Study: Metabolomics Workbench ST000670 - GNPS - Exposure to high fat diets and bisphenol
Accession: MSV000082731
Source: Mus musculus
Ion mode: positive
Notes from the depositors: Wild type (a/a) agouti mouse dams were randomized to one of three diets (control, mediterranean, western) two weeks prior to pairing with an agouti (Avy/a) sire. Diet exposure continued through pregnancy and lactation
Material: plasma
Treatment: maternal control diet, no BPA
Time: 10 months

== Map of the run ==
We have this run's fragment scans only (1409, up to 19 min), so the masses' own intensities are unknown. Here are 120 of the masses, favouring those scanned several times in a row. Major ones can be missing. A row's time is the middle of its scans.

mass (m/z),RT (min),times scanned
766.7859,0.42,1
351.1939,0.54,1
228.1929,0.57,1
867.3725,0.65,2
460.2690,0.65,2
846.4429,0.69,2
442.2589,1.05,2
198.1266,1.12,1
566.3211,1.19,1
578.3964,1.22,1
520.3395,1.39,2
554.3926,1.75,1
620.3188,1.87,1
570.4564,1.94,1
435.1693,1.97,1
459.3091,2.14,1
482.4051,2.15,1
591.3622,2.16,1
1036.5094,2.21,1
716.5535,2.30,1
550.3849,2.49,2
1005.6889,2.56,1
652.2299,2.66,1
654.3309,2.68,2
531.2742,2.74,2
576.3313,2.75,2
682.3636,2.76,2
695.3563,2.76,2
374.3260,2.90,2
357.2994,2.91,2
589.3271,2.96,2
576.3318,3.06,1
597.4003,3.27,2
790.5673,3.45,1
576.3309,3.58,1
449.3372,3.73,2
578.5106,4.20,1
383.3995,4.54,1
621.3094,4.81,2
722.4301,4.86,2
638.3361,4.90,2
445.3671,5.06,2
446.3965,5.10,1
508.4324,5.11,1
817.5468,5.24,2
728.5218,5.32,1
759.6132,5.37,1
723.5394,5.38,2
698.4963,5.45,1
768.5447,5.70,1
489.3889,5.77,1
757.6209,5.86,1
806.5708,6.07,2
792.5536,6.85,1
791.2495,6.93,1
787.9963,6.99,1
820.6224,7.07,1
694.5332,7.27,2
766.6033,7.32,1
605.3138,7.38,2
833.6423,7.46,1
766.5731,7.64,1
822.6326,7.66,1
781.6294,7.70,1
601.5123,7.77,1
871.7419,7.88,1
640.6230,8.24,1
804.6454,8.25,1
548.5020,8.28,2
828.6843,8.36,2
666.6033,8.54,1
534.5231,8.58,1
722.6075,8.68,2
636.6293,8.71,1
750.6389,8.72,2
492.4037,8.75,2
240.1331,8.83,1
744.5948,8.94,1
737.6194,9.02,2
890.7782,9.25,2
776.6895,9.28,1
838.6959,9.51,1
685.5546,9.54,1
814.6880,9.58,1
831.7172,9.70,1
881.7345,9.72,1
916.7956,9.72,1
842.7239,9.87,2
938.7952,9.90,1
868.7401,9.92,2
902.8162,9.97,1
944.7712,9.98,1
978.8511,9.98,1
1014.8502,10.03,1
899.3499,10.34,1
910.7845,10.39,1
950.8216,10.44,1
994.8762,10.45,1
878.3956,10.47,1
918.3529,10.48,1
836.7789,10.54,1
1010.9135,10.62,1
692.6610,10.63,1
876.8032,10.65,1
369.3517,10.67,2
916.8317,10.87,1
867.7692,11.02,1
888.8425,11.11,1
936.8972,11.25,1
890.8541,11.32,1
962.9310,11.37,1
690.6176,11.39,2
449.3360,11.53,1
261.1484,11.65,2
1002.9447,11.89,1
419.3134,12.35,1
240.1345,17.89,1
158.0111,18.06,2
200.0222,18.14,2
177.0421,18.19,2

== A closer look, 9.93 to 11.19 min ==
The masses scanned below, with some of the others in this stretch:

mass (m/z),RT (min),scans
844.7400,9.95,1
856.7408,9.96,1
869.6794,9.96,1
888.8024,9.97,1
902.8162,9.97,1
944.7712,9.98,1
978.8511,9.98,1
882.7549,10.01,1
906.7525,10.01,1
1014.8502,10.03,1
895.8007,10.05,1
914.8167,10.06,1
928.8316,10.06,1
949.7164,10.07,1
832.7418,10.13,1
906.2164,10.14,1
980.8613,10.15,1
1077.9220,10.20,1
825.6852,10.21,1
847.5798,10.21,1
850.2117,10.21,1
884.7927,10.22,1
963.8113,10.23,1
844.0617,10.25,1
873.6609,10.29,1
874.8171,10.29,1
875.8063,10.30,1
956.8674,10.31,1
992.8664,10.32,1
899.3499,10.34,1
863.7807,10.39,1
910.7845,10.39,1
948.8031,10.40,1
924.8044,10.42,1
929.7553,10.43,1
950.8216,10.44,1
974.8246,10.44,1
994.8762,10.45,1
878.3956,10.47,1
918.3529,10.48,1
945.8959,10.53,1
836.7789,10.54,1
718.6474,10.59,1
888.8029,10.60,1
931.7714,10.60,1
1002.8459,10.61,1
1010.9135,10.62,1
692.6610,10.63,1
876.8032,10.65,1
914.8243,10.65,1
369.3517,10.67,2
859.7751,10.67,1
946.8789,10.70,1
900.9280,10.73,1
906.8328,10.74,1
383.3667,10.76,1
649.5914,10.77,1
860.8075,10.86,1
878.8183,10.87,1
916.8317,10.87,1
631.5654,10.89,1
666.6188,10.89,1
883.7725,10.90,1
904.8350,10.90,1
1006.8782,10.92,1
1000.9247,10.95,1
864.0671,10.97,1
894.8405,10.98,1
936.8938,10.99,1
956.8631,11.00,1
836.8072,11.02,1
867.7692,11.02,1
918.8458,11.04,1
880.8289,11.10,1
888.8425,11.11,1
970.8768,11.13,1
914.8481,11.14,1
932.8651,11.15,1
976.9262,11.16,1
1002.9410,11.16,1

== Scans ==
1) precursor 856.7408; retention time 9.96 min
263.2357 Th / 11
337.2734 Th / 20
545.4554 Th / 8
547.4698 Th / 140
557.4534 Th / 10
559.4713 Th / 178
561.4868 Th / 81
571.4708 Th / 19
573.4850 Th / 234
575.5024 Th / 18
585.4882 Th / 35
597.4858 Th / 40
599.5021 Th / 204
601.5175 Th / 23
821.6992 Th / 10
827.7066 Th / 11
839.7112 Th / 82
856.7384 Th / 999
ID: triacylglycerol; TG 51:5; C54H94O6; [M+NH4]+. Only the total of carbons and double bonds is known.
Peak assignments:
  263.2357: C18H31O+
  337.2734: C21H37O3+
  547.4698: C35H63O4+
  557.4534: C36H61O4+
  559.4713: C36H63O4+
  561.4868: C36H65O4+
  571.4708: C37H63O4+
  573.4850: C37H65O4+
  575.5024: C37H67O4+
  585.4882: C38H65O4+
  597.4858: C39H65O4+
  599.5021: C39H67O4+
  601.5175: C39H69O4+
  821.6992: C54H93O5+
  827.7066: C53H95O6+
  839.7112: C54H95O6+
  856.7384: precursor

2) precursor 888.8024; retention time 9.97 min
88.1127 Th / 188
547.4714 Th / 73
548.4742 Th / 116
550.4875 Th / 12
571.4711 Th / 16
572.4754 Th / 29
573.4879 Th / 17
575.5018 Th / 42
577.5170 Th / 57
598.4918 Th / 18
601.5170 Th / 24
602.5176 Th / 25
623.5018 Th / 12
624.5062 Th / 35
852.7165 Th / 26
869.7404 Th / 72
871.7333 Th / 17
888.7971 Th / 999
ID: The ion is C56H106NO6+. Class: Glycerolipids.
Peak assignments:
  547.4714: C35H63O4+
  572.4754: C37H64O4+•
  573.4879: C37H65O4+
  575.5018: C37H67O4+
  577.5170: C37H69O4+
  601.5170: C39H69O4+
  888.7971: precursor

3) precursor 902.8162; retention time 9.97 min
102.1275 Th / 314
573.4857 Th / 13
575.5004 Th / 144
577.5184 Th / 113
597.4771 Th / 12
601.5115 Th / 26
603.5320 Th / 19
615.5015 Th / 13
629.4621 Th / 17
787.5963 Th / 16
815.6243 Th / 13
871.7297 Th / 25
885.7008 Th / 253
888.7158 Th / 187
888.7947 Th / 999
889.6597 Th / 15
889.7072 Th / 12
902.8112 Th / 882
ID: The ion is C57H108NO6+. Class: Glycerolipids.
Peak assignments:
  575.5004: C37H67O4+
  577.5184: C37H69O4+
  888.7947: C56H106NO6+
  902.8112: precursor

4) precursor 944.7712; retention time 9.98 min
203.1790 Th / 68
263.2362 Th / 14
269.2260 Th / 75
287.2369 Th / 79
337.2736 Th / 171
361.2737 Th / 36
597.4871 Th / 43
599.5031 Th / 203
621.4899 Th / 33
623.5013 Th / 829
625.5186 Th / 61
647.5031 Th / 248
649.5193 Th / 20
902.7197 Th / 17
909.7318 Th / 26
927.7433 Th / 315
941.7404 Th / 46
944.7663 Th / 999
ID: Level 3: TG 58:10 | C61H98O6 | [M+NH4]+.
Peak assignments:
  203.1790: C15H23+
  269.2260: C20H29+
  287.2369: C20H31O+
  337.2736: C21H37O3+
  361.2737: C23H37O3+
  597.4871: C39H65O4+
  599.5031: C39H67O4+
  623.5013: C41H67O4+
  625.5186: C41H69O4+
  647.5031: C43H67O4+
  927.7433: C61H99O6+
  944.7663: precursor

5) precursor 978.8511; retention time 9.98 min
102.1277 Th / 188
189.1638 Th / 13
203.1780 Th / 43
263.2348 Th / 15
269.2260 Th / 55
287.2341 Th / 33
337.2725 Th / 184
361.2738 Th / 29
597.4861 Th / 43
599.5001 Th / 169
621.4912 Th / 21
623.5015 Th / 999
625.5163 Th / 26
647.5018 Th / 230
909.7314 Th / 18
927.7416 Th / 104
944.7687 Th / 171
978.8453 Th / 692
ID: Likely formula C63H108O6 ([M+NH4]+, ion C63H112NO6+). Class: Glycerolipids.
Peak assignments:
  203.1780: C15H23+
  269.2260: C20H29+
  337.2725: C21H37O3+
  597.4861: C39H65O4+
  599.5001: C39H67O4+
  623.5015: C41H67O4+
  978.8453: precursor

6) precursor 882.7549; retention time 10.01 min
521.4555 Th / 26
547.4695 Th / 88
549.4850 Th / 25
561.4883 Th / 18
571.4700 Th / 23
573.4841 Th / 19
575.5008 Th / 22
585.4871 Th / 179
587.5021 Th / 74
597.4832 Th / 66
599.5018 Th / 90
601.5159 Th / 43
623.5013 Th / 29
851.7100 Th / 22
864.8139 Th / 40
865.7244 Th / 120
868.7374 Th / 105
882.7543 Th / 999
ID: The ion is C56H100NO6+. Class: Glycerolipids.
Peak assignments:
  521.4555: C33H61O4+
  547.4695: C35H63O4+
  549.4850: C35H65O4+
  561.4883: C36H65O4+
  571.4700: C37H63O4+
  573.4841: C37H65O4+
  575.5008: C37H67O4+
  585.4871: C38H65O4+
  587.5021: C38H67O4+
  597.4832: C39H65O4+
  599.5018: C39H67O4+
  601.5159: C39H69O4+
  623.5013: C41H67O4+
  851.7100: C55H95O6+
  865.7244: C56H97O6+
  868.7374: C55H98NO6+
  882.7543: precursor

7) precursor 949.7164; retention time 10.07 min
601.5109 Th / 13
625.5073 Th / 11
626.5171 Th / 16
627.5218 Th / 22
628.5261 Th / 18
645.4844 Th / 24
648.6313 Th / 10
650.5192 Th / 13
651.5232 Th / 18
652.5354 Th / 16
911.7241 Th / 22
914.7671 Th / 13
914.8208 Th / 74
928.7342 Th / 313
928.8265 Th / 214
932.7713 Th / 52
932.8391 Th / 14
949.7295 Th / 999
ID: Ion formula probably C61H96NaO6+. The selected precursor is its M+2 isotope peak.

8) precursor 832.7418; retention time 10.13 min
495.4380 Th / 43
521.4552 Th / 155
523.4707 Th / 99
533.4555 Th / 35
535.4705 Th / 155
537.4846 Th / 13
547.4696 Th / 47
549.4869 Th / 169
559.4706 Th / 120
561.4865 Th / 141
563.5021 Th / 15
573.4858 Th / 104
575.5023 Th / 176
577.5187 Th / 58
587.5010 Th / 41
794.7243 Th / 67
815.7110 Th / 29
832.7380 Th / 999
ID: The ion is C52H98NO6+. Class: Glycerolipids.
Peak assignments:
  495.4380: C31H59O4+
  521.4552: C33H61O4+
  523.4707: C33H63O4+
  533.4555: C34H61O4+
  535.4705: C34H63O4+
  537.4846: C34H65O4+
  547.4696: C35H63O4+
  549.4869: C35H65O4+
  559.4706: C36H63O4+
  561.4865: C36H65O4+
  563.5021: C36H67O4+
  573.4858: C37H65O4+
  575.5023: C37H67O4+
  577.5187: C37H69O4+
  587.5010: C38H67O4+
  794.7243: C49H96NO6+
  815.7110: C52H95O6+
  832.7380: precursor

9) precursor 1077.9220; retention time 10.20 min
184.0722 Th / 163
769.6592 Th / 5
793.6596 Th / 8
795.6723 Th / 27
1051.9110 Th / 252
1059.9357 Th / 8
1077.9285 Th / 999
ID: Tentatively the lipid SM 60:4;O3 (C65H125N2O7P, [M+H]+).
Peak assignments:
  184.0722: C5H15NO4P+
  795.6723: C47H92N2O5P+
  1051.9110: C63H124N2O7P+
  1077.9285: precursor

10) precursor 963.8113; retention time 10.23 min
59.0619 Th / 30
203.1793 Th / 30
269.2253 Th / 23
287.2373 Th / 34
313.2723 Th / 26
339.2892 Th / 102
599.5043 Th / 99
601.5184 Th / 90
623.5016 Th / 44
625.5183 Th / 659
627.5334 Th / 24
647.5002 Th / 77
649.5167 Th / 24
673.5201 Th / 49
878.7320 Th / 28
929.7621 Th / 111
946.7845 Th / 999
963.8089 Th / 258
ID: The ion is C61H107N2O6+. This ion alone may not settle the call.
Peak assignments:
  339.2892: C21H39O3+
  599.5043: C39H67O4+
  601.5184: C39H69O4+
  625.5183: C41H69O4+
  929.7621: C60H101N2O5+
  946.7845: C61H104NO6+
  963.8089: precursor

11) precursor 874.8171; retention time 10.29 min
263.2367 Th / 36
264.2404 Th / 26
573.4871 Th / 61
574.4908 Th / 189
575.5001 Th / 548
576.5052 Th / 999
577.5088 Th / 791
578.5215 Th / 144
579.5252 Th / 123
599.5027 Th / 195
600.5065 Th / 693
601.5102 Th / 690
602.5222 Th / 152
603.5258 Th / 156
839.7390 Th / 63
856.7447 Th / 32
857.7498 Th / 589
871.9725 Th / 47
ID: Ion formula probably C56H108NO5+.

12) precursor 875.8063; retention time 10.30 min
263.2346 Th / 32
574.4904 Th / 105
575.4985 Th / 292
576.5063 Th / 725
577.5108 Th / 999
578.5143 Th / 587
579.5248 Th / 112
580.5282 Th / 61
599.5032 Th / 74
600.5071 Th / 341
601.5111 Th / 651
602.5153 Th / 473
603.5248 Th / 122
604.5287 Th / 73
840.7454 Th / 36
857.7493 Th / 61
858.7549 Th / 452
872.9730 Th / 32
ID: Ion formula probably C56H107O6+. This ion alone may not settle the call.

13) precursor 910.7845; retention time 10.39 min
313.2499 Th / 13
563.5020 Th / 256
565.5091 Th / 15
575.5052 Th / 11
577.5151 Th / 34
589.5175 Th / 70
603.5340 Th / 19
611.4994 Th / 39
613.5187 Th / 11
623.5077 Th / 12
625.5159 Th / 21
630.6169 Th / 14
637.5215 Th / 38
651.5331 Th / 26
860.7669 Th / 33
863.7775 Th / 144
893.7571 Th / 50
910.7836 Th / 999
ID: Ion formula probably C58H104NO6+.
Peak assignments:
  313.2499: C22H33O+
  563.5020: C36H67O4+
  577.5151: C37H69O4+
  589.5175: C38H69O4+
  603.5340: C39H71O4+
  611.4994: C40H67O4+
  613.5187: C40H69O4+
  625.5159: C41H69O4+
  630.6169: C42H80NO2+
  637.5215: C42H69O4+
  651.5331: C43H71O4+
  860.7669: C54H102NO6+
  893.7571: C58H101O6+
  910.7836: precursor

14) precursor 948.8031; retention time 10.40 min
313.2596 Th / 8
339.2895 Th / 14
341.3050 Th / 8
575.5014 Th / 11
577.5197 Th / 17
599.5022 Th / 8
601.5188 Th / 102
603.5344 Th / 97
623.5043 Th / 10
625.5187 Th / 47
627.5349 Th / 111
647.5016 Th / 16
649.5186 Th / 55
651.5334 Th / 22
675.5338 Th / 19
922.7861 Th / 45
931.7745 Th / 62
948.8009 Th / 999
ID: The ion is C61H106NO6+. Class: Glycerolipids.
Peak assignments:
  339.2895: C21H39O3+
  341.3050: C21H41O3+
  575.5014: C37H67O4+
  577.5197: C37H69O4+
  599.5022: C39H67O4+
  601.5188: C39H69O4+
  603.5344: C39H71O4+
  623.5043: C41H67O4+
  625.5187: C41H69O4+
  627.5349: C41H71O4+
  647.5016: C43H67O4+
  649.5186: C43H69O4+
  651.5334: C43H71O4+
  675.5338: C45H71O4+
  922.7861: C59H104NO6+
  931.7745: C61H103O6+
  948.8009: precursor

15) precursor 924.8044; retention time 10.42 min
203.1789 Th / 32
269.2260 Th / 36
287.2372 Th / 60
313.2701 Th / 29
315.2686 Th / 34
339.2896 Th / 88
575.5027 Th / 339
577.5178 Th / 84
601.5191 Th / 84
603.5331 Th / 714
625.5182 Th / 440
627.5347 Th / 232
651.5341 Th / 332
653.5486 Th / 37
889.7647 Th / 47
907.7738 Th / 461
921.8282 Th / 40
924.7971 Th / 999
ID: triacylglycerol; TG 56:6; C59H102O6; [M+NH4]+.
Peak assignments:
  203.1789: C15H23+
  269.2260: C20H29+
  287.2372: C20H31O+
  315.2686: C22H35O+
  339.2896: C21H39O3+
  575.5027: C37H67O4+
  577.5178: C37H69O4+
  601.5191: C39H69O4+
  603.5331: C39H71O4+
  625.5182: C41H69O4+
  627.5347: C41H71O4+
  651.5341: C43H71O4+
  653.5486: C43H73O4+
  889.7647: C59H101O5+
  907.7738: C59H103O6+
  924.7971: precursor

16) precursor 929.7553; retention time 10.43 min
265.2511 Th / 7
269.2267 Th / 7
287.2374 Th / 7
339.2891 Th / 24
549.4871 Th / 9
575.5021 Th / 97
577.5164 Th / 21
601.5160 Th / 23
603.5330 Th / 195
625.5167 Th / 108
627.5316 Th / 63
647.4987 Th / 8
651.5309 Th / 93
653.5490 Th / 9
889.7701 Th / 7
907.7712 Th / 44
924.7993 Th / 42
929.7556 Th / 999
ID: Comes out with scan 15, and together they fit one molecule, C59H102O6, as [M+NH4]+ there and [M+Na]+ here. That would make the ion C59H102NaO6+.
Peak assignments:
  339.2891: C21H39O3+
  929.7556: precursor

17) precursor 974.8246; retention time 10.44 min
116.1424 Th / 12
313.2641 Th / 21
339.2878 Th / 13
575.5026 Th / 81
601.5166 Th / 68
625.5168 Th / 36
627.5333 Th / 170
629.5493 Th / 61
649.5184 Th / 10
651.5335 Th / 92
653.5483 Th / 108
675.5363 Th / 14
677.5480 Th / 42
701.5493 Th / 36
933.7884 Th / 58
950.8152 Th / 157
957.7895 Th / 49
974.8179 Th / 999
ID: Ion formula probably C63H108NO6+.
Peak assignments:
  339.2878: C21H39O3+
  575.5026: C37H67O4+
  601.5166: C39H69O4+
  625.5168: C41H69O4+
  627.5333: C41H71O4+
  629.5493: C41H73O4+
  649.5184: C43H69O4+
  651.5335: C43H71O4+
  653.5483: C43H73O4+
  675.5363: C45H71O4+
  677.5480: C45H73O4+
  701.5493: C47H73O4+
  933.7884: C61H105O6+
  957.7895: C63H105O6+
  974.8179: precursor

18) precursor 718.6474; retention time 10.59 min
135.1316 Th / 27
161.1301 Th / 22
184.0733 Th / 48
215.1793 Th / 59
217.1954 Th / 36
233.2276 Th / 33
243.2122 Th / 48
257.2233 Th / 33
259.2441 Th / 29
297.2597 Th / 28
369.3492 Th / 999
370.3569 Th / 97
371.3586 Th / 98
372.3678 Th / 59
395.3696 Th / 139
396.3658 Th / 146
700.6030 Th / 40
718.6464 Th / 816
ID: Fragments are those of a cholesteryl ester. Mass fits CE 22:4, C49H80O2, as [M+NH4]+.
Peak assignments:
  215.1793: C16H23+
  369.3492: C27H45+
  718.6464: precursor

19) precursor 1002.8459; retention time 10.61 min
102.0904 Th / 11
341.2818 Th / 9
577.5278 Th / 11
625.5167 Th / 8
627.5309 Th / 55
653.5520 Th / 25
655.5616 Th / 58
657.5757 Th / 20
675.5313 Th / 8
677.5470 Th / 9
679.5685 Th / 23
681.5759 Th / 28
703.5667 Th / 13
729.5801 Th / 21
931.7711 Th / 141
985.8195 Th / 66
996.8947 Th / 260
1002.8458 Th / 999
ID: triacylglycerol; TG 62:9; C65H108O6; [M+NH4]+. Sum composition; the individual chains are not resolved.
Peak assignments:
  102.0904: C5H12NO+
  627.5309: C41H71O4+
  655.5616: C43H75O4+
  657.5757: C43H77O4+
  679.5685: C45H75O4+
  681.5759: C45H77O4+
  703.5667: C47H75O4+
  729.5801: C49H77O4+
  931.7711: C61H103O6+
  985.8195: C65H109O6+
  1002.8458: precursor

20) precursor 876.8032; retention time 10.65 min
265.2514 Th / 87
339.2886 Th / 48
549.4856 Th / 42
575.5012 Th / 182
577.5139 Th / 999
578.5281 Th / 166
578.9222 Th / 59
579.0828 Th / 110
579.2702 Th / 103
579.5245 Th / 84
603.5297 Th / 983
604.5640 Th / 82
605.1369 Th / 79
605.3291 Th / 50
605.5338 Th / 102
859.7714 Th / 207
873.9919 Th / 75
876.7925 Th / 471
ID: Level 3: TG 52:2 | C55H102O6 | [M+NH4]+.
Peak assignments:
  265.2514: C18H33O+
  339.2886: C21H39O3+
  549.4856: C35H65O4+
  575.5012: C37H67O4+
  577.5139: C37H69O4+
  603.5297: C39H71O4+
  604.5640: C39H74NO3+
  605.5338: C38H71NO4+•
  859.7714: C55H103O6+
  876.7925: precursor

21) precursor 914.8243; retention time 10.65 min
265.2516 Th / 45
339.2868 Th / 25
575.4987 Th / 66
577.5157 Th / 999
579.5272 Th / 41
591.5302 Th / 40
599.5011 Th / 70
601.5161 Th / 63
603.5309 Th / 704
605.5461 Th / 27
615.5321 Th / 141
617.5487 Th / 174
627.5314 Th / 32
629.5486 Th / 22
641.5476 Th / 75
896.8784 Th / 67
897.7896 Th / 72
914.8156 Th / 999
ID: Likely formula C58H104O6 ([M+NH4]+, ion C58H108NO6+). Class: Glycerolipids.
Peak assignments:
  265.2516: C18H33O+
  575.4987: C37H67O4+
  577.5157: C37H69O4+
  599.5011: C39H67O4+
  601.5161: C39H69O4+
  603.5309: C39H71O4+
  615.5321: C40H71O4+
  617.5487: C40H73O4+
  641.5476: C42H73O4+
  897.7896: C58H105O6+
  914.8156: precursor

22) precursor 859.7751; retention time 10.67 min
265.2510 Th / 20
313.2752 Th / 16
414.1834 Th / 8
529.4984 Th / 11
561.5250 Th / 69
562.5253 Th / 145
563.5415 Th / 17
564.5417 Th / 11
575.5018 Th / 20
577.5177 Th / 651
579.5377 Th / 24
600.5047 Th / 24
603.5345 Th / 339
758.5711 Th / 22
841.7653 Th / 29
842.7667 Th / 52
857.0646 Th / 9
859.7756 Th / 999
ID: Elutes with scan 20, and together they fit one molecule, C55H102O6, as [M+NH4]+ there and [M+H]+ here. So this ion is probably C55H103O6+.
Peak assignments:
  561.5250: C37H69O3+
  577.5177: C37H69O4+
  603.5345: C39H71O4+
  841.7653: C55H101O5+
  859.7756: precursor

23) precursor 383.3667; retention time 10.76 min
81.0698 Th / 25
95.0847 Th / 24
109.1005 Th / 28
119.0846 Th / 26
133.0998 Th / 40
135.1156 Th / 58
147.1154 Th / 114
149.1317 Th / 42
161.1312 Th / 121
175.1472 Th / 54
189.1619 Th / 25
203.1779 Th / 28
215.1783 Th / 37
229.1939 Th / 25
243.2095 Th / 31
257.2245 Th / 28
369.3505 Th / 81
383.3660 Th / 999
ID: The ion is C28H47+. Class: Steroids and steroid derivatives.
Peak assignments:
  81.0698: C6H9+
  95.0847: C7H11+
  109.1005: C8H13+
  119.0846: C9H11+
  133.0998: C10H13+
  135.1156: C10H15+
  147.1154: C11H15+
  149.1317: C11H17+
  161.1312: C12H17+
  175.1472: C13H19+
  203.1779: C15H23+
  215.1783: C16H23+
  229.1939: C17H25+
  243.2095: C18H27+
  257.2245: C19H29+
  369.3505: C27H45+
  383.3660: precursor
Chance of each structure for C28H48O [M+H-H2O]+:
  Campesterol, CC(C)C(C)CCC(C)C1CCC2C3CC=C4CC(O)CCC4(C)C3CCC12C, p=0.08
  CCC(C)CCCC(C)C1CCC2C3CC=C4CC(O)CCC4(C)C3CCC12C, p=0.04
  other, p=0.88

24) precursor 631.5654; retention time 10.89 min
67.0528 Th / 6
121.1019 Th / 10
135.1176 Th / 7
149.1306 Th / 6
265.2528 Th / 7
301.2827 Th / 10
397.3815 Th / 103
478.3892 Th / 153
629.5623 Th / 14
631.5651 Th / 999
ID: Ion formula probably C41H75O4+.

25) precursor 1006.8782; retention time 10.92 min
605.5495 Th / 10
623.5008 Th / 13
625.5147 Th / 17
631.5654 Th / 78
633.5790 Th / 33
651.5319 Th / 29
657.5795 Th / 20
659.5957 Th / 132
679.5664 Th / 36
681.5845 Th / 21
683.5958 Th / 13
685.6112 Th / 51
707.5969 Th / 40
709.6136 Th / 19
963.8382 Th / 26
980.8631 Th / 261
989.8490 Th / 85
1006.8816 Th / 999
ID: The ion is C65H116NO6+. Class: Glycerolipids.
Peak assignments:
  623.5008: C41H67O4+
  625.5147: C41H69O4+
  631.5654: C41H75O4+
  633.5790: C41H77O4+
  651.5319: C43H71O4+
  657.5795: C43H77O4+
  659.5957: C43H79O4+
  679.5664: C45H75O4+
  681.5845: C45H77O4+
  683.5958: C45H79O4+
  685.6112: C45H81O4+
  707.5969: C47H79O4+
  709.6136: C47H81O4+
  963.8382: C63H111O6+
  980.8631: C63H114NO6+
  989.8490: C65H113O6+
  1006.8816: precursor

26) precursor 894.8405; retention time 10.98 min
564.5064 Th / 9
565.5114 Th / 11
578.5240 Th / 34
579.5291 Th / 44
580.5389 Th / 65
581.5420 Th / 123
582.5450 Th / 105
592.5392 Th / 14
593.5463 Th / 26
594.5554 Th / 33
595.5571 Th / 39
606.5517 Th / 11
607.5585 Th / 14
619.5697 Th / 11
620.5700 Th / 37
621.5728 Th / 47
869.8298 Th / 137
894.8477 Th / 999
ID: Ion formula probably C56H110NO6+. The selected precursor is its M+2 isotope peak.

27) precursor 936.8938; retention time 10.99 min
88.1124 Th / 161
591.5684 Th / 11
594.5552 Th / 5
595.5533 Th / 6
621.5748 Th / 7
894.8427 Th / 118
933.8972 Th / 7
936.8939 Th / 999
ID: The ion is C59H118NO6+. Class: Glycerolipids.
Peak assignments:
  591.5684: C39H75O3+
  894.8427: C56H112NO6+
  936.8939: precursor

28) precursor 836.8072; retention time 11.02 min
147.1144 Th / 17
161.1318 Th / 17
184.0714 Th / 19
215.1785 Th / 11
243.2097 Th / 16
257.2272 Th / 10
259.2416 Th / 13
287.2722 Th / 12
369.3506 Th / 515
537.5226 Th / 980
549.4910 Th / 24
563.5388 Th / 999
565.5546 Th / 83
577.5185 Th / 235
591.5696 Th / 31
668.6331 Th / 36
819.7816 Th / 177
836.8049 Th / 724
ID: Ion formula probably C53H106NO5+.
Peak assignments:
  369.3506: C27H45+
  537.5226: C35H69O3+
  563.5388: C37H71O3+
  565.5546: C37H73O3+
  819.7816: C53H103O5+
  836.8049: precursor

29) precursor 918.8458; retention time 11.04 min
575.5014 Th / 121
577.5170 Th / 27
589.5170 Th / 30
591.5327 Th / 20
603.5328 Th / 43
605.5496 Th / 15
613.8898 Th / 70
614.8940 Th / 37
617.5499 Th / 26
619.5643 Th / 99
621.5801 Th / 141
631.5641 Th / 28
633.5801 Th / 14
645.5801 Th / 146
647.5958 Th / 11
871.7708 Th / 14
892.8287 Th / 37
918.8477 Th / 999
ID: The ion is C58H112NO6+. Class: Glycerolipids.
Peak assignments:
  575.5014: C37H67O4+
  577.5170: C37H69O4+
  589.5170: C38H69O4+
  591.5327: C38H71O4+
  603.5328: C39H71O4+
  605.5496: C39H73O4+
  617.5499: C40H73O4+
  619.5643: C40H75O4+
  621.5801: C40H77O4+
  631.5641: C41H75O4+
  633.5801: C41H77O4+
  645.5801: C42H77O4+
  647.5958: C42H79O4+
  892.8287: C56H110NO6+
  918.8477: precursor

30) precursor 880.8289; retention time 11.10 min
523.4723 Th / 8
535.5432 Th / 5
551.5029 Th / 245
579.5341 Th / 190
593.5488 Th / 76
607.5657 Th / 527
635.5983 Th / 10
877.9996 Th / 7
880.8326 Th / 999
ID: triacylglycerol; TG 52:0; C55H106O6; [M+NH4]+.
Peak assignments:
  551.5029: C35H67O4+
  579.5341: C37H71O4+
  593.5488: C38H73O4+
  607.5657: C39H75O4+
  880.8326: precursor

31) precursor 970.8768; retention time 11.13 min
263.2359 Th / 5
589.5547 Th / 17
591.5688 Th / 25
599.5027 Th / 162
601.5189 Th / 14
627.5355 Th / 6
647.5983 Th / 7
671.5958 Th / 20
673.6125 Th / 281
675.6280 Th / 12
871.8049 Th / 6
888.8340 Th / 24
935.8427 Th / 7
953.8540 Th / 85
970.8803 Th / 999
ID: Lipid: TG 59:4 (C62H112O6, [M+NH4]+).
Peak assignments:
  589.5547: C39H73O3+
  591.5688: C39H75O3+
  599.5027: C39H67O4+
  601.5189: C39H69O4+
  671.5958: C44H79O4+
  673.6125: C44H81O4+
  675.6280: C44H83O4+
  888.8340: C57H110NO5+
  953.8540: C62H113O6+
  970.8803: precursor

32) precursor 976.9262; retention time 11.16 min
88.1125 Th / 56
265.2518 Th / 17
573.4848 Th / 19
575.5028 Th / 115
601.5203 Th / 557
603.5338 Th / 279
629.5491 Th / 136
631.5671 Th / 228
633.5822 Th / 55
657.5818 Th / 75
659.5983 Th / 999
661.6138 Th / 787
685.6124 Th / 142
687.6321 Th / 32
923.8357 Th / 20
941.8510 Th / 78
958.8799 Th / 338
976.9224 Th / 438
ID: Ion formula probably C62H122NO6+. Much of the strong signal is not assigned to this ion.

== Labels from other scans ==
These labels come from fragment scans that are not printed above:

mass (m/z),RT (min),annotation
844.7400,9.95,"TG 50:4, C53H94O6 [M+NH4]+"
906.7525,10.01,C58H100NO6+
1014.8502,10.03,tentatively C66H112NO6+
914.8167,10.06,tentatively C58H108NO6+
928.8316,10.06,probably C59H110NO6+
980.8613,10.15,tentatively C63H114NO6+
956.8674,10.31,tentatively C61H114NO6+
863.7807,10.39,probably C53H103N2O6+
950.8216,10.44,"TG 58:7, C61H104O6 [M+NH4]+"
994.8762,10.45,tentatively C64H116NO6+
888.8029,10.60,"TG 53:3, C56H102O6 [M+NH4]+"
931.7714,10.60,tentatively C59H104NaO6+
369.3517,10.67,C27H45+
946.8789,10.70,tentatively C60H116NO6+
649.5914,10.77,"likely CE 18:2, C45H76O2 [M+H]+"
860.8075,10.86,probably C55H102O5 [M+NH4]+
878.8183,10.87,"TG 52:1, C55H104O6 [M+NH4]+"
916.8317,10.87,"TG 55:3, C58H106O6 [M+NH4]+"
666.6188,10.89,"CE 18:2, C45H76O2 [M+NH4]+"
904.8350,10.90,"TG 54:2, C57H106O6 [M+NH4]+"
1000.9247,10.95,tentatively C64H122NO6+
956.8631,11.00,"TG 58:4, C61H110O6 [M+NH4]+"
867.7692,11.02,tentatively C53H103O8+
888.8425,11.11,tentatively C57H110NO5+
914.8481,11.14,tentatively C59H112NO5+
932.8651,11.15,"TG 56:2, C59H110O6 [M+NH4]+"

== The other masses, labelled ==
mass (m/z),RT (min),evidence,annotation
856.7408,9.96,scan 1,"TG 51:5, C54H94O6 [M+NH4]+"
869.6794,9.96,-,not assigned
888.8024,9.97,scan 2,C56H106NO6+
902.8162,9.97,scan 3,C57H108NO6+
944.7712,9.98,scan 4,"TG 58:10, C61H98O6 [M+NH4]+"
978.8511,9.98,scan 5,probably C63H108O6 [M+NH4]+
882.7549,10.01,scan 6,C56H100NO6+
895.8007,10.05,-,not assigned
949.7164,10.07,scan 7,perhaps an isotope peak of C61H96NaO6+
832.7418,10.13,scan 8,C52H98NO6+
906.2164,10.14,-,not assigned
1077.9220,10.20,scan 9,"tentatively SM 60:4;O3, C65H125N2O7P [M+H]+"
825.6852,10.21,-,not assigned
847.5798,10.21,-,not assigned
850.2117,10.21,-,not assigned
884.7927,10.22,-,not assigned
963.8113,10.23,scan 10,probably C61H107N2O6+
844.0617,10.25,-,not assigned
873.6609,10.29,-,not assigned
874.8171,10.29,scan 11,tentatively C56H108NO5+
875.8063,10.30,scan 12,tentatively C56H107O6+
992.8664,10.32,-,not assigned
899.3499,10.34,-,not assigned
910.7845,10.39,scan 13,tentatively C58H104NO6+
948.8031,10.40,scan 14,C61H106NO6+
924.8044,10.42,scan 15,"TG 56:6, C59H102O6 [M+NH4]+"
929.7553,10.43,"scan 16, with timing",probably [M+Na]+ of the molecule that gives 924.8044 (TG 56:6)
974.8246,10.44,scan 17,tentatively C63H108NO6+
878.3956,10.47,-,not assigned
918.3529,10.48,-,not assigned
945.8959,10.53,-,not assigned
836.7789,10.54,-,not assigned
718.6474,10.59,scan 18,"CE 22:4, C49H80O2 [M+NH4]+"
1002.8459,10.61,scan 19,"TG 62:9, C65H108O6 [M+NH4]+"
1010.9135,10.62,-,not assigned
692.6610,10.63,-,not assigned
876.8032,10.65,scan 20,"TG 52:2, C55H102O6 [M+NH4]+"
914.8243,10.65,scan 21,probably C58H104O6 [M+NH4]+
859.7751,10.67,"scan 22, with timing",probably [M+H]+ of the molecule that gives 876.8032 (TG 52:2)
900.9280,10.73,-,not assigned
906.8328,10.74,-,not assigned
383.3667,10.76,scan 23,C28H47+
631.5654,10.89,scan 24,tentatively C41H75O4+
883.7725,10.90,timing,probably [M+Na]+ of the molecule that gives 878.8183 (TG 52:1)
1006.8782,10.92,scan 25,C65H116NO6+
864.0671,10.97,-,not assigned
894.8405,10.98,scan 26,perhaps an isotope peak of C56H110NO6+
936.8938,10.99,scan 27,C59H118NO6+
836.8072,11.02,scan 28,tentatively C53H106NO5+
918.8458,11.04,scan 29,C58H112NO6+
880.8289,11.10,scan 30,"TG 52:0, C55H106O6 [M+NH4]+"
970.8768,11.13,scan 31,"TG 59:4, C62H112O6 [M+NH4]+"
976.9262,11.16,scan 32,tentatively C62H122NO6+ (the spectrum may be mixed)
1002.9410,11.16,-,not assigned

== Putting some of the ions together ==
- At 10.42 min, 2 masses probably come from one molecule, TG 56:6 (C59H102O6): 924.8044 [M+NH4]+ and 929.7553 [M+Na]+.
- At 10.65 min, 2 masses probably come from one molecule, TG 52:2 (C55H102O6): 876.8032 [M+NH4]+ and 859.7751 [M+H]+.
- At 10.87 min, 2 masses probably come from one molecule, TG 52:1 (C55H104O6): 878.8183 [M+NH4]+ and 883.7725 [M+Na]+.